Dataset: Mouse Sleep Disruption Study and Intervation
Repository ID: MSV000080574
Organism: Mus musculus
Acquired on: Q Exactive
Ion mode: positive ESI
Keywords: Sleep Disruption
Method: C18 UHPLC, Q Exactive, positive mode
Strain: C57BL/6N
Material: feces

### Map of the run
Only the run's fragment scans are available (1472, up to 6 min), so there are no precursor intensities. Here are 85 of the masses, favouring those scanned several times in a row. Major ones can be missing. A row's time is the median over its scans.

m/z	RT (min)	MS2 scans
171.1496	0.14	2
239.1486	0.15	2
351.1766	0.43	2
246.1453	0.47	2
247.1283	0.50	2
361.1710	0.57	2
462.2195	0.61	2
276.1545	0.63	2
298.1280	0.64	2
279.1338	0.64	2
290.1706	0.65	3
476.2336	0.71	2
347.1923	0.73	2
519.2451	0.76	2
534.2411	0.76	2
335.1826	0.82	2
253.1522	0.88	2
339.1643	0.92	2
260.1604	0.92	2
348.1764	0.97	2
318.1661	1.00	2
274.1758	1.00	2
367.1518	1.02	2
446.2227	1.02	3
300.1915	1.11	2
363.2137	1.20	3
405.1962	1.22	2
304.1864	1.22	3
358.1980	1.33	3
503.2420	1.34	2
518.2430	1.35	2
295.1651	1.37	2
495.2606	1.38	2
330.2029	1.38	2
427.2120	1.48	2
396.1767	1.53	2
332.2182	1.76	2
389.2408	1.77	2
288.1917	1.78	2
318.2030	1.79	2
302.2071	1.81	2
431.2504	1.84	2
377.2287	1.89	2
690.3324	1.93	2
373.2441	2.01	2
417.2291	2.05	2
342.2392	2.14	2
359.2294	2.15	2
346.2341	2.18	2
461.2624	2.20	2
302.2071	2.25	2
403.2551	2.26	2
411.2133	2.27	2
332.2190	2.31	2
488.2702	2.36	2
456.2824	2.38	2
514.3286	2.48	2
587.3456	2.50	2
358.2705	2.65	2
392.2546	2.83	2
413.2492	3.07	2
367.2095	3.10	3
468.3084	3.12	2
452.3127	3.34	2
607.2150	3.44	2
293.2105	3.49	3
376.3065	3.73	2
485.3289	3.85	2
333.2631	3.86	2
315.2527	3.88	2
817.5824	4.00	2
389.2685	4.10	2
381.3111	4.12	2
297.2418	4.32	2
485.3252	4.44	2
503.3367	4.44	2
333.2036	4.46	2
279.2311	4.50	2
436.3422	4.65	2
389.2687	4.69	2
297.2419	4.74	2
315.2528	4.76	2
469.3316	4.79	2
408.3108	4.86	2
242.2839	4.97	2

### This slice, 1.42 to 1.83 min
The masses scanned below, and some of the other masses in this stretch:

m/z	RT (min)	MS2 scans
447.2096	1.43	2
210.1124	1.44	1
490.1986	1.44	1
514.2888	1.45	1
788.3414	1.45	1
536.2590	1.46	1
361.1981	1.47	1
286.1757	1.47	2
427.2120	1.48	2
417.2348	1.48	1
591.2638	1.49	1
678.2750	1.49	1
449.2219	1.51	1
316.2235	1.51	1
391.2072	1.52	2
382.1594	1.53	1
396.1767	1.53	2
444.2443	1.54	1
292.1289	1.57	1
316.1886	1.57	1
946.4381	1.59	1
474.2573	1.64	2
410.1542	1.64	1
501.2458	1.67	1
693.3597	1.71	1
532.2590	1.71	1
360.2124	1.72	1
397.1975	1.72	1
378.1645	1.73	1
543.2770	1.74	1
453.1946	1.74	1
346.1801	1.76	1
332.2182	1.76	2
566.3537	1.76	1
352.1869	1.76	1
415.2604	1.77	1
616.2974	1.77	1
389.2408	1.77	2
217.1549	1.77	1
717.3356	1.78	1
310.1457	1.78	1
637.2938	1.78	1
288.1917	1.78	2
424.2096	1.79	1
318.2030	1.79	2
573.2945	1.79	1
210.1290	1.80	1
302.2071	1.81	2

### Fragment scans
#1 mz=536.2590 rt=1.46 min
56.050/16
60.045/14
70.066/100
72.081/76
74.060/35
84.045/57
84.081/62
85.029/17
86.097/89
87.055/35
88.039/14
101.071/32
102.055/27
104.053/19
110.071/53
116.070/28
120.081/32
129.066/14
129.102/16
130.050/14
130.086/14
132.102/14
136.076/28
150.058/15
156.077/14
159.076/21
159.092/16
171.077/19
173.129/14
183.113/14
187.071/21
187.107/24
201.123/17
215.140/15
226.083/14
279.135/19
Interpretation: Best ion formula, uncertain: C21H38N5O11+. This ion alone may not settle the call.
Fragment ions:
56.050 = C3H6N+
60.045 = C2H6NO+
70.066 = C4H8N+
72.081 = C4H10N+
74.060 = C3H8NO+
84.045 = C4H6NO+
84.081 = C5H10N+
85.029 = C4H5O2+
86.097 = C5H12N+
87.055 = C3H7N2O+
88.039 = C3H6NO2+
101.071 = C4H9N2O+
102.055 = C4H8NO2+
110.071 = C5H8N3+
116.070 = C5H10NO2+
129.066 = C5H9N2O2+
129.102 = C6H13N2O+
130.050 = C5H8NO3+
130.086 = C6H12NO2+
132.102 = C6H14NO2+
136.076 = C8H10NO+
156.077 = C6H10N3O2+
159.076 = C6H11N2O3+
159.092 = C10H11N2+
171.077 = C7H11N2O3+
173.129 = C8H17N2O2+
183.113 = C9H15N2O2+
187.071 = C7H11N2O4+
187.107 = C8H15N2O3+
201.123 = C9H17N2O3+
215.140 = C10H19N2O3+
226.083 = C9H12N3O4+
279.135 = C14H19N2O4+

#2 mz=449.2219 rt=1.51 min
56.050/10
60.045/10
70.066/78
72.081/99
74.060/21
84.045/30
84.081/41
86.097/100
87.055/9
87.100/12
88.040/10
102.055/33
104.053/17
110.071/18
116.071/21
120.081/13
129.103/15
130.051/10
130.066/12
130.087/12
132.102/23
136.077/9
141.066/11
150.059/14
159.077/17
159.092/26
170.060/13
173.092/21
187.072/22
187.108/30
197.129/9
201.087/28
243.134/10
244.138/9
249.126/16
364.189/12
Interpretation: Candidate ion formulas, none certain: C22H33N4O4S+, score 0.11. Low-mass fragments fit 173.092 C7H13N2O3+, 159.092 C10H11N2+, 141.066 C6H9N2O2+, 136.077 C8H10NO+, 132.102 C6H14NO2+, 130.066 C9H8N+, 130.051 C5H8NO3+, 129.103 C6H13N2O+, 116.071 C5H10NO2+, 102.055 C4H8NO2+, 88.040 C3H6NO2+, 87.055 C3H7N2O+, 86.097 C5H12N+, 84.081 C5H10N+, 84.045 C4H6NO+, 74.060 C3H8NO+, 72.081 C4H10N+, 70.066 C4H8N+, 60.045 C2H6NO+, 56.050 C3H6N+. Commonly read as 159.092 (tryptophan immonium), 86.097 (leucine or isoleucine immonium), 84.081 (lysine or pipecolate immonium), though other structures fit.

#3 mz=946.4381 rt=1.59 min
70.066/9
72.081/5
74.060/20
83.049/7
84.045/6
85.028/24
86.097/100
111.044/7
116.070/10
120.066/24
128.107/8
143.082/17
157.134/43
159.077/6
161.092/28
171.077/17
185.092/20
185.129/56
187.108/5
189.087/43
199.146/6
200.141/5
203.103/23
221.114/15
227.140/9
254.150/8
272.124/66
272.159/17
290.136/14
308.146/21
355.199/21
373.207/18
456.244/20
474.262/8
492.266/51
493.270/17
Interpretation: Low-mass fragments fit 157.134 C8H17N2O+, 143.082 C6H11N2O2+, 128.107 C7H14NO+, 116.070 C5H10NO2+, 86.097 C5H12N+, 85.028 C4H5O2+, 84.045 C4H6NO+, 83.049 C5H7O+, 74.060 C3H8NO+, 70.066 C4H8N+. Commonly read as 86.097 (leucine or isoleucine immonium), though other structures fit.

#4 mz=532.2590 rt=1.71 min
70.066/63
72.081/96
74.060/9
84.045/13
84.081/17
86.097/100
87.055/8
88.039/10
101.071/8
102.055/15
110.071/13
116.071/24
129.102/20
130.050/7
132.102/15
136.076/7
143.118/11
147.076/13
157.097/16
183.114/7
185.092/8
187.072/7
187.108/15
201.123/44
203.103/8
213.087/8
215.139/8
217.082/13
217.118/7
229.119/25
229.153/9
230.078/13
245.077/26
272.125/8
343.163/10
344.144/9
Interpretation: C22H38N5O10+; most likely C22H37N5O10 as [M+H]+. No structure assigned. This scan alone may not settle the call.
Fragment ions:
70.066 = C4H8N+
72.081 = C4H10N+
74.060 = C3H8NO+
84.045 = C4H6NO+
84.081 = C5H10N+
86.097 = C5H12N+
87.055 = C3H7N2O+
88.039 = C3H6NO2+
101.071 = C4H9N2O+
102.055 = C4H8NO2+
110.071 = C5H8N3+
116.071 = C5H10NO2+
129.102 = C6H13N2O+
130.050 = C5H8NO3+
132.102 = C6H14NO2+
136.076 = C8H10NO+
143.118 = C7H15N2O+
147.076 = C5H11N2O3+
157.097 = C7H13N2O2+
183.114 = C9H15N2O2+
185.092 = C8H13N2O3+
187.072 = C7H11N2O4+
187.108 = C8H15N2O3+
201.123 = C9H17N2O3+
203.103 = C8H15N2O4+
213.087 = C9H13N2O4+
215.139 = C10H19N2O3+
217.082 = C8H13N2O5+
217.118 = C9H17N2O4+
229.119 = C10H17N2O4+
230.078 = C8H12N3O5+
245.077 = C9H13N2O6+
272.125 = C11H18N3O5+
343.163 = C14H23N4O6+

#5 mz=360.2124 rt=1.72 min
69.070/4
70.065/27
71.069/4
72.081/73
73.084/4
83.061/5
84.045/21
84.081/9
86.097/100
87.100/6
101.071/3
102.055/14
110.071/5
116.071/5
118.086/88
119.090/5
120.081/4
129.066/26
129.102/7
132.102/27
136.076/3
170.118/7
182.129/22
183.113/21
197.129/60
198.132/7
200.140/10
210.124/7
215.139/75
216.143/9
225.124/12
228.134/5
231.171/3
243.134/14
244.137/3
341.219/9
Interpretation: Tentatively Glu-Ile-Val, CCC(C)C(NC(=O)C(N)CCC(=O)O)C(=O)NC(C(=O)O)C(C)C or a related isomer (C16H29N3O6, [M+H]+).
Fragment ions:
70.065 = C4H8N+
72.081 = C4H10N+
83.061 = C4H7N2+
84.045 = C4H6NO+
84.081 = C5H10N+
86.097 = C5H12N+
102.055 = C4H8NO2+
110.071 = C5H8N3+
116.071 = C5H10NO2+
118.086 = C5H12NO2+
129.066 = C5H9N2O2+
129.102 = C6H13N2O+
132.102 = C6H14NO2+
170.118 = C9H16NO2+
182.129 = C9H16N3O+
183.113 = C9H15N2O2+
197.129 = C10H17N2O2+
200.140 = C9H18N3O2+
210.124 = C10H16N3O2+
215.139 = C10H19N2O3+
225.124 = C11H17N2O3+
228.134 = C10H18N3O3+
243.134 = C11H19N2O4+
Possible structures for C16H29N3O6 [M+H]+ (probability):
Glu-Ile-Val, CCC(C)C(NC(=O)C(N)CCC(=O)O)C(=O)NC(C(=O)O)C(C)C 0.34
Glu-Leu-Val, CC(C)CC(NC(=O)C(N)CCC(=O)O)C(=O)NC(C(=O)O)C(C)C 0.09
none of these 0.57

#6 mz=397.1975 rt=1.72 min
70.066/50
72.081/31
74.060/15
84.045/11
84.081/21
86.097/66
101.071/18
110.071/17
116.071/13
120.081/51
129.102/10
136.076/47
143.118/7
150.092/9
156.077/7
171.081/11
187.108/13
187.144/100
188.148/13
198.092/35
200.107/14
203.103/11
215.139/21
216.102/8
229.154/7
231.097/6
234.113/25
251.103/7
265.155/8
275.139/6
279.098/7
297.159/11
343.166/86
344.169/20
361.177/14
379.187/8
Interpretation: C19H29N2O7+; most likely C19H28N2O7 as [M+H]+. No structure assigned. This scan alone may not settle the call.
Fragment ions:
70.066 = C4H8N+
72.081 = C4H10N+
74.060 = C3H8NO+
84.045 = C4H6NO+
84.081 = C5H10N+
86.097 = C5H12N+
101.071 = C4H9N2O+
116.071 = C5H10NO2+
129.102 = C6H13N2O+
136.076 = C8H10NO+
143.118 = C7H15N2O+
150.092 = C9H12NO+
171.081 = C12H11O+
187.108 = C8H15N2O3+
187.144 = C9H19N2O2+
198.092 = C13H12NO+
200.107 = C13H14NO+
203.103 = C8H15N2O4+
215.139 = C10H19N2O3+
216.102 = C13H14NO2+
229.154 = C11H21N2O3+
231.097 = C9H15N2O5+
234.113 = C13H16NO3+
251.103 = C12H15N2O4+
265.155 = C14H21N2O3+
275.139 = C15H19N2O3+
279.098 = C13H15N2O5+
297.159 = C18H21N2O2+
343.166 = C19H23N2O4+ (loss of 3 H2O)
361.177 = C19H25N2O5+ (loss of 2 H2O)
379.187 = C19H27N2O6+ (loss of H2O)

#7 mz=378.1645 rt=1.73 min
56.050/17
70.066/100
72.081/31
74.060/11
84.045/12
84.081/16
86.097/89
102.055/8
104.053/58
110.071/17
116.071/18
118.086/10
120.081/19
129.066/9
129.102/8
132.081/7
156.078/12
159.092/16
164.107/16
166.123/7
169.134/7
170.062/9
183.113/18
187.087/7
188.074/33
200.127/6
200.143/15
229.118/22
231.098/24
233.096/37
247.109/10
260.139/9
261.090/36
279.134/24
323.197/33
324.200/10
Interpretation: Best ion formula, uncertain: C18H24N3O6+. This ion alone may not settle the call.
Fragment ions:
56.050 = C3H6N+
70.066 = C4H8N+
72.081 = C4H10N+
74.060 = C3H8NO+
84.045 = C4H6NO+
84.081 = C5H10N+
86.097 = C5H12N+
102.055 = C4H8NO2+
110.071 = C5H8N3+
116.071 = C5H10NO2+
118.086 = C5H12NO2+
129.066 = C5H9N2O2+
129.102 = C6H13N2O+
132.081 = C9H10N+
156.078 = C6H10N3O2+
159.092 = C10H11N2+
164.107 = C10H14NO+
166.123 = C10H16NO+
169.134 = C9H17N2O+
183.113 = C9H15N2O2+
187.087 = C11H11N2O+
200.143 = C14H18N+
229.118 = C10H17N2O4+
231.098 = C9H15N2O5+
233.096 = C17H13O+
247.109 = C13H15N2O3+
260.139 = C14H18N3O2+
261.090 = C16H11N3O+•
279.134 = C14H19N2O4+ (loss of C4H5NO2)

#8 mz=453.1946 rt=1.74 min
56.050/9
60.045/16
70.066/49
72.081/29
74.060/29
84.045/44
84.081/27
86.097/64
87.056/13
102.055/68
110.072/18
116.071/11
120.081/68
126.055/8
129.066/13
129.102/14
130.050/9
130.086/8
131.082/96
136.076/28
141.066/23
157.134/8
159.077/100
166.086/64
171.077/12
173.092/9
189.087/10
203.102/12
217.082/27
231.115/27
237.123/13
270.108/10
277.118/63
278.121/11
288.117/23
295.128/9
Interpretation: C18H30N4NaO8+; most likely C18H30N4O8 as [M+Na]+. No structure assigned. This ion alone may not settle the call.
Fragment ions:
56.050 = C3H6N+
60.045 = C2H6NO+
70.066 = C4H8N+
72.081 = C4H10N+
74.060 = C3H8NO+
84.045 = C4H6NO+
84.081 = C5H10N+
86.097 = C5H12N+
87.056 = C3H7N2O+
102.055 = C4H8NO2+
110.072 = C5H8N3+
116.071 = C5H10NO2+
126.055 = C6H8NO2+
129.066 = C5H9N2O2+
129.102 = C6H13N2O+
130.050 = C5H8NO3+
130.086 = C6H12NO2+
131.082 = C5H11N2O2+
136.076 = C8H10NO+
141.066 = C6H9N2O2+
157.134 = C8H17N2O+
159.077 = C6H11N2O3+
166.086 = C9H12NO2+
171.077 = C7H11N2O3+
173.092 = C7H13N2O3+
189.087 = C7H13N2O4+
203.102 = C8H15N2O4+
217.082 = C8H13N2O5+
237.123 = C12H17N2O3+
270.108 = C11H16N3O5+
277.118 = C14H17N2O4+
288.117 = C9H19N3NaO6+

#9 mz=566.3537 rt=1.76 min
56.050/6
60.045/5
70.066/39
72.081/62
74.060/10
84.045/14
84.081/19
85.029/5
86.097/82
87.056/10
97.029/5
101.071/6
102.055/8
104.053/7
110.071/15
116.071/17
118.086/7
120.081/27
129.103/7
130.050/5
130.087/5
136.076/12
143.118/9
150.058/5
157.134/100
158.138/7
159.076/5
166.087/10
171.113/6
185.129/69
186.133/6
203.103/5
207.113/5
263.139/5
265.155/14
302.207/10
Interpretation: Candidate ion formulas, none certain: C28H48N5O7+, score 0.12. Low-mass fragments fit 129.103 C6H13N2O+, 118.086 C5H12NO2+, 116.071 C5H10NO2+, 102.055 C4H8NO2+, 101.071 C4H9N2O+, 87.056 C3H7N2O+, 86.097 C5H12N+, 84.081 C5H10N+, 84.045 C4H6NO+, 74.060 C3H8NO+, 72.081 C4H10N+, 70.066 C4H8N+, 60.045 C2H6NO+, 56.050 C3H6N+. Commonly read as 86.097 (leucine or isoleucine immonium), 84.081 (lysine or pipecolate immonium), 70.066 (proline immonium), though other structures fit.

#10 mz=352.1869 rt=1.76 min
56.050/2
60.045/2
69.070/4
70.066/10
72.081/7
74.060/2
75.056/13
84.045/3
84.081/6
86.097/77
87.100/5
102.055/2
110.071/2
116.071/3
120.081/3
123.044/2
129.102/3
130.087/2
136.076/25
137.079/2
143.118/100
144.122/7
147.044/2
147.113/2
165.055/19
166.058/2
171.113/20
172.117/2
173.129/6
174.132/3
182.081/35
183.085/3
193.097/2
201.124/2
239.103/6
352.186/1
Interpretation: C17H26N3O5+; most likely C17H25N3O5 as [M+H]+. No structure assigned.
Fragment ions:
70.066 = C4H8N+
72.081 = C4H10N+
75.056 = C2H7N2O+
84.081 = C5H10N+
86.097 = C5H12N+
136.076 = C8H10NO+
143.118 = C7H15N2O+
165.055 = C9H9O3+
171.113 = C8H15N2O2+
173.129 = C8H17N2O2+
182.081 = C9H12NO3+
239.103 = C11H15N2O4+
352.186 = C17H26N3O5+ precursor
Possible structures for C17H25N3O5 [M+H]+ (probability):
Gly-Leu-Tyr, CC(C)CC(NC(=O)CN)C(=O)NC(Cc1ccc(O)cc1)C(=O)O 0.07
Gly-Ile-Tyr, CCC(C)C(NC(=O)CN)C(=O)NC(Cc1ccc(O)cc1)C(=O)O 0.06
Ile-Gly-Tyr, CCC(C)C(N)C(=O)NCC(=O)NC(Cc1ccc(O)cc1)C(=O)O 0.06
Leu-Gly-Tyr, CC(C)CC(N)C(=O)NCC(=O)NC(Cc1ccc(O)cc1)C(=O)O 0.05
none of these 0.76

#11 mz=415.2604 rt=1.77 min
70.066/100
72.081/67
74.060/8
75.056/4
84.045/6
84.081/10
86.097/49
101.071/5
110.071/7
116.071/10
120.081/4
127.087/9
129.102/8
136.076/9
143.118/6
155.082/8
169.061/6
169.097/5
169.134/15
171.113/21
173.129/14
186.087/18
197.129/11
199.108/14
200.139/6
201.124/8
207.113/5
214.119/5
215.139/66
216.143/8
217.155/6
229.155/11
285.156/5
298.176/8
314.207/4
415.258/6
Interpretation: Candidate ion formulas, none certain: C24H35N2O4+, score 0.10. Low-mass fragments fit 169.061 C7H9N2O3+, 116.071 C5H10NO2+, 86.097 C5H12N+, 84.081 C5H10N+, 84.045 C4H6NO+, 74.060 C3H8NO+, 72.081 C4H10N+, 70.066 C4H8N+. Commonly read as 86.097 (leucine or isoleucine immonium), 70.066 (proline immonium), though other structures fit.

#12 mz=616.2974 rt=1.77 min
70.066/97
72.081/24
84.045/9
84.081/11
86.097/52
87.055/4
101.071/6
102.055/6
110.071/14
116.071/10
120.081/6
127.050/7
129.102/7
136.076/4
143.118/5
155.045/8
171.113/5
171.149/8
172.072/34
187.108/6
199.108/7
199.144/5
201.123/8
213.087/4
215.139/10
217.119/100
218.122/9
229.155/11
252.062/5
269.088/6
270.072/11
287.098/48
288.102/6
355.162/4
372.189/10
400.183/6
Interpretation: C25H42N7O11+; most likely C25H41N7O11 as [M+H]+. No structure assigned. This scan alone may not settle the call.
Fragment ions:
70.066 = C4H8N+
72.081 = C4H10N+
84.045 = C4H6NO+
84.081 = C5H10N+
86.097 = C5H12N+
101.071 = C4H9N2O+
102.055 = C4H8NO2+
110.071 = C5H8N3+
116.071 = C5H10NO2+
127.050 = C5H7N2O2+
129.102 = C6H13N2O+
136.076 = C8H10NO+
143.118 = C7H15N2O+
155.045 = C6H7N2O3+
171.113 = C8H15N2O2+
171.149 = C9H19N2O+
172.072 = C6H10N3O3+
187.108 = C8H15N2O3+
199.108 = C9H15N2O3+
199.144 = C10H19N2O2+
201.123 = C9H17N2O3+
215.139 = C10H19N2O3+
229.155 = C11H21N2O3+
270.072 = C10H12N3O6+

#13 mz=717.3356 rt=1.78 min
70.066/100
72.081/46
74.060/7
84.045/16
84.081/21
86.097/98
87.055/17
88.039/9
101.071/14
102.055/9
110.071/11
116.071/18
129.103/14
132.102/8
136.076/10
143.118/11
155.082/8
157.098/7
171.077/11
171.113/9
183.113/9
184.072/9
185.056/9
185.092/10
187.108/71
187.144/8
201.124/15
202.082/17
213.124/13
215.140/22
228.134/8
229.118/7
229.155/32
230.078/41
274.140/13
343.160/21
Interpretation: Low-mass fragments fit 171.077 C7H11N2O3+, 129.103 C6H13N2O+, 116.071 C5H10NO2+, 102.055 C4H8NO2+, 101.071 C4H9N2O+, 88.039 C3H6NO2+, 87.055 C3H7N2O+, 86.097 C5H12N+, 84.081 C5H10N+, 84.045 C4H6NO+, 74.060 C3H8NO+, 72.081 C4H10N+, 70.066 C4H8N+. Commonly read as 84.081 (lysine or pipecolate immonium), 84.045 (glutamate or glutamine fragment), 70.066 (proline immonium), though other structures fit.

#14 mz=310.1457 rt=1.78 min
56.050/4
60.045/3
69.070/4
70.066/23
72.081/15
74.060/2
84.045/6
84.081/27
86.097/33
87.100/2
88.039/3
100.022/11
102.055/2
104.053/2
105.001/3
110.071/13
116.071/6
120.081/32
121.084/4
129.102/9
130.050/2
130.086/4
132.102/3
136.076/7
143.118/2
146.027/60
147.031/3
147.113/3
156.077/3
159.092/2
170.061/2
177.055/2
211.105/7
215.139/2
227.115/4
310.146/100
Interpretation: Low-mass fragments fit 116.071 C5H10NO2+, 86.097 C5H12N+, 84.081 C5H10N+, 84.045 C4H6NO+, 72.081 C4H10N+, 70.066 C4H8N+, 69.070 C5H9+, 56.050 C3H6N+. Commonly read as 86.097 (leucine or isoleucine immonium), 84.081 (lysine or pipecolate immonium), 70.066 (proline immonium), though other structures fit.

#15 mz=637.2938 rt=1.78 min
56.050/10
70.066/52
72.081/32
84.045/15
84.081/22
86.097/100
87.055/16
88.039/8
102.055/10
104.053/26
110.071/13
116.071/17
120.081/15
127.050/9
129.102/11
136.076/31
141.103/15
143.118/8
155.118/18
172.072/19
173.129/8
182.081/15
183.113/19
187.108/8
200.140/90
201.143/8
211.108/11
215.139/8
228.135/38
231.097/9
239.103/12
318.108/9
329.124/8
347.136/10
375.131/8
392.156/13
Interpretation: Candidate ion formulas, none certain: C26H45N4O14+, score 0.10. Low-mass fragments fit 141.103 C7H13N2O+, 127.050 C5H7N2O2+, 116.071 C5H10NO2+, 102.055 C4H8NO2+, 88.039 C3H6NO2+, 87.055 C3H7N2O+, 86.097 C5H12N+, 84.081 C5H10N+, 84.045 C4H6NO+, 72.081 C4H10N+, 70.066 C4H8N+, 56.050 C3H6N+. Commonly read as 84.081 (lysine or pipecolate immonium), 84.045 (glutamate or glutamine fragment), 70.066 (proline immonium), though other structures fit.

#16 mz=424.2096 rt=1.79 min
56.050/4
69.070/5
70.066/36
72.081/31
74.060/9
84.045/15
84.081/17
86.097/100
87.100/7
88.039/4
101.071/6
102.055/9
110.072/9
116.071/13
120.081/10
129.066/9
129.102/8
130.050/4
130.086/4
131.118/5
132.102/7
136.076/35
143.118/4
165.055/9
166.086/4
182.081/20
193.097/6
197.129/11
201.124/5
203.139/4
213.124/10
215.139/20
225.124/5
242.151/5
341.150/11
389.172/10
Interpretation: Tentatively Glu-Leu-Tyr, CC(C)CC(NC(=O)C(N)CCC(=O)O)C(=O)NC(Cc1ccc(O)cc1)C(=O)O or a related isomer (C20H29N3O7, [M+H]+).
Fragment ions:
56.050 = C3H6N+
69.070 = C5H9+
70.066 = C4H8N+
72.081 = C4H10N+
74.060 = C3H8NO+
84.045 = C4H6NO+
84.081 = C5H10N+
86.097 = C5H12N+
101.071 = C4H9N2O+
102.055 = C4H8NO2+
110.072 = C5H8N3+
116.071 = C5H10NO2+
129.066 = C5H9N2O2+
129.102 = C6H13N2O+
130.086 = C6H12NO2+
131.118 = C6H15N2O+
132.102 = C6H14NO2+
136.076 = C8H10NO+
143.118 = C7H15N2O+
165.055 = C9H9O3+
182.081 = C9H12NO3+
193.097 = C10H13N2O2+
197.129 = C10H17N2O2+
201.124 = C9H17N2O3+
203.139 = C9H19N2O3+
213.124 = C10H17N2O3+
215.139 = C10H19N2O3+
225.124 = C11H17N2O3+
242.151 = C11H20N3O3+
341.150 = C19H21N2O4+
389.172 = C20H25N2O6+ (loss of H2O + NH3)
Possible structures for C20H29N3O7 [M+H]+ (probability):
Glu-Leu-Tyr, CC(C)CC(NC(=O)C(N)CCC(=O)O)C(=O)NC(Cc1ccc(O)cc1)C(=O)O 0.07
Leu-Glu-Tyr, CC(C)CC(N)C(=O)NC(CCC(=O)O)C(=O)NC(Cc1ccc(O)cc1)C(=O)O 0.05
Glu-Ile-Tyr, CCC(C)C(NC(=O)C(N)CCC(=O)O)C(=O)NC(Cc1ccc(O)cc1)C(=O)O 0.04
Ile-Glu-Tyr, CCC(C)C(N)C(=O)NC(CCC(=O)O)C(=O)NC(Cc1ccc(O)cc1)C(=O)O 0.03
none of these 0.81

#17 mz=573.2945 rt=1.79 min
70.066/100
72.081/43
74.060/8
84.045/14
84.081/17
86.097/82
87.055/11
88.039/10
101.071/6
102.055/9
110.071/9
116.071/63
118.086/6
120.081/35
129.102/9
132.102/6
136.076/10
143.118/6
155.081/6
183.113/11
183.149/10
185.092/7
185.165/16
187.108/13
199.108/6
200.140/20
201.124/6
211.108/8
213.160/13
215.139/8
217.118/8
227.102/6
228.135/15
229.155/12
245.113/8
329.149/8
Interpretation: Low-mass fragments fit 118.086 C5H12NO2+, 116.071 C5H10NO2+, 102.055 C4H8NO2+, 101.071 C4H9N2O+, 88.039 C3H6NO2+, 87.055 C3H7N2O+, 86.097 C5H12N+, 84.081 C5H10N+, 84.045 C4H6NO+, 74.060 C3H8NO+, 72.081 C4H10N+, 70.066 C4H8N+. Commonly read as 86.097 (leucine or isoleucine immonium), 84.081 (lysine or pipecolate immonium), 70.066 (proline immonium), though other structures fit.

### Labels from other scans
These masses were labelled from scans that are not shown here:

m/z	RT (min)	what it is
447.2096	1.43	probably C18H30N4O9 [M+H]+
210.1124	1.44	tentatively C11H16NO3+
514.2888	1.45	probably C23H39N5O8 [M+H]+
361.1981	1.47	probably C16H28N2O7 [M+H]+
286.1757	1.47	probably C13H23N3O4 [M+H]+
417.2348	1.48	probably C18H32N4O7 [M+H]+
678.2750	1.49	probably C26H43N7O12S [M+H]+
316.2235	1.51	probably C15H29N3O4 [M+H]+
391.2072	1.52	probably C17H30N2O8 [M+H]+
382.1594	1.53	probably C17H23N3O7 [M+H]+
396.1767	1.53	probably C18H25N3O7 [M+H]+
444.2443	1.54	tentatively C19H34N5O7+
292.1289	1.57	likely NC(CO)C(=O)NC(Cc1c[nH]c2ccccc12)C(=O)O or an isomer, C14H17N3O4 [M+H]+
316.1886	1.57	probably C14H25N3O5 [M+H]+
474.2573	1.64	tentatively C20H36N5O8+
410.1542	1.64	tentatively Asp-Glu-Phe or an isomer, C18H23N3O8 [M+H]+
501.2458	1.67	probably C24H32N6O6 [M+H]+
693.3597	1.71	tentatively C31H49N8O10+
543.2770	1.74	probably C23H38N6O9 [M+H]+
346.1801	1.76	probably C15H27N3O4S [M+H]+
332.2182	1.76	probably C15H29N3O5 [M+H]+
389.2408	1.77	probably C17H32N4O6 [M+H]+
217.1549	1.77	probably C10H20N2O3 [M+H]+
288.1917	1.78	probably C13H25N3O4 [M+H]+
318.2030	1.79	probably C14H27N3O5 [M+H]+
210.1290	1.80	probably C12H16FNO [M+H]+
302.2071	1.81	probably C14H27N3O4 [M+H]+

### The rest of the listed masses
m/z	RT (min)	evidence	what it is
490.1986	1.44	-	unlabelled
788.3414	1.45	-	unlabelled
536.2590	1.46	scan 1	tentatively C21H38N5O11+
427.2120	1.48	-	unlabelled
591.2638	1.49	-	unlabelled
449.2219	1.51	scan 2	unlabelled
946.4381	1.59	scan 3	unlabelled
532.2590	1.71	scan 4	probably C22H37N5O10 [M+H]+
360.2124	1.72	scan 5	tentatively Glu-Ile-Val or an isomer, C16H29N3O6 [M+H]+
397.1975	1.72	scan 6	probably C19H28N2O7 [M+H]+
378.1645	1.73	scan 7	tentatively C18H24N3O6+
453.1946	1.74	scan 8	probably C18H30N4O8 [M+Na]+
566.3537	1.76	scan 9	unlabelled
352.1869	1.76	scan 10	probably C17H25N3O5 [M+H]+
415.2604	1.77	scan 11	unlabelled
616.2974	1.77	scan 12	probably C25H41N7O11 [M+H]+
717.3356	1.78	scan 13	unlabelled
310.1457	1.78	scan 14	unlabelled
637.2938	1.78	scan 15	unlabelled
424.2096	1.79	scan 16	tentatively Glu-Leu-Tyr or an isomer, C20H29N3O7 [M+H]+
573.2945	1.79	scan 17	unlabelled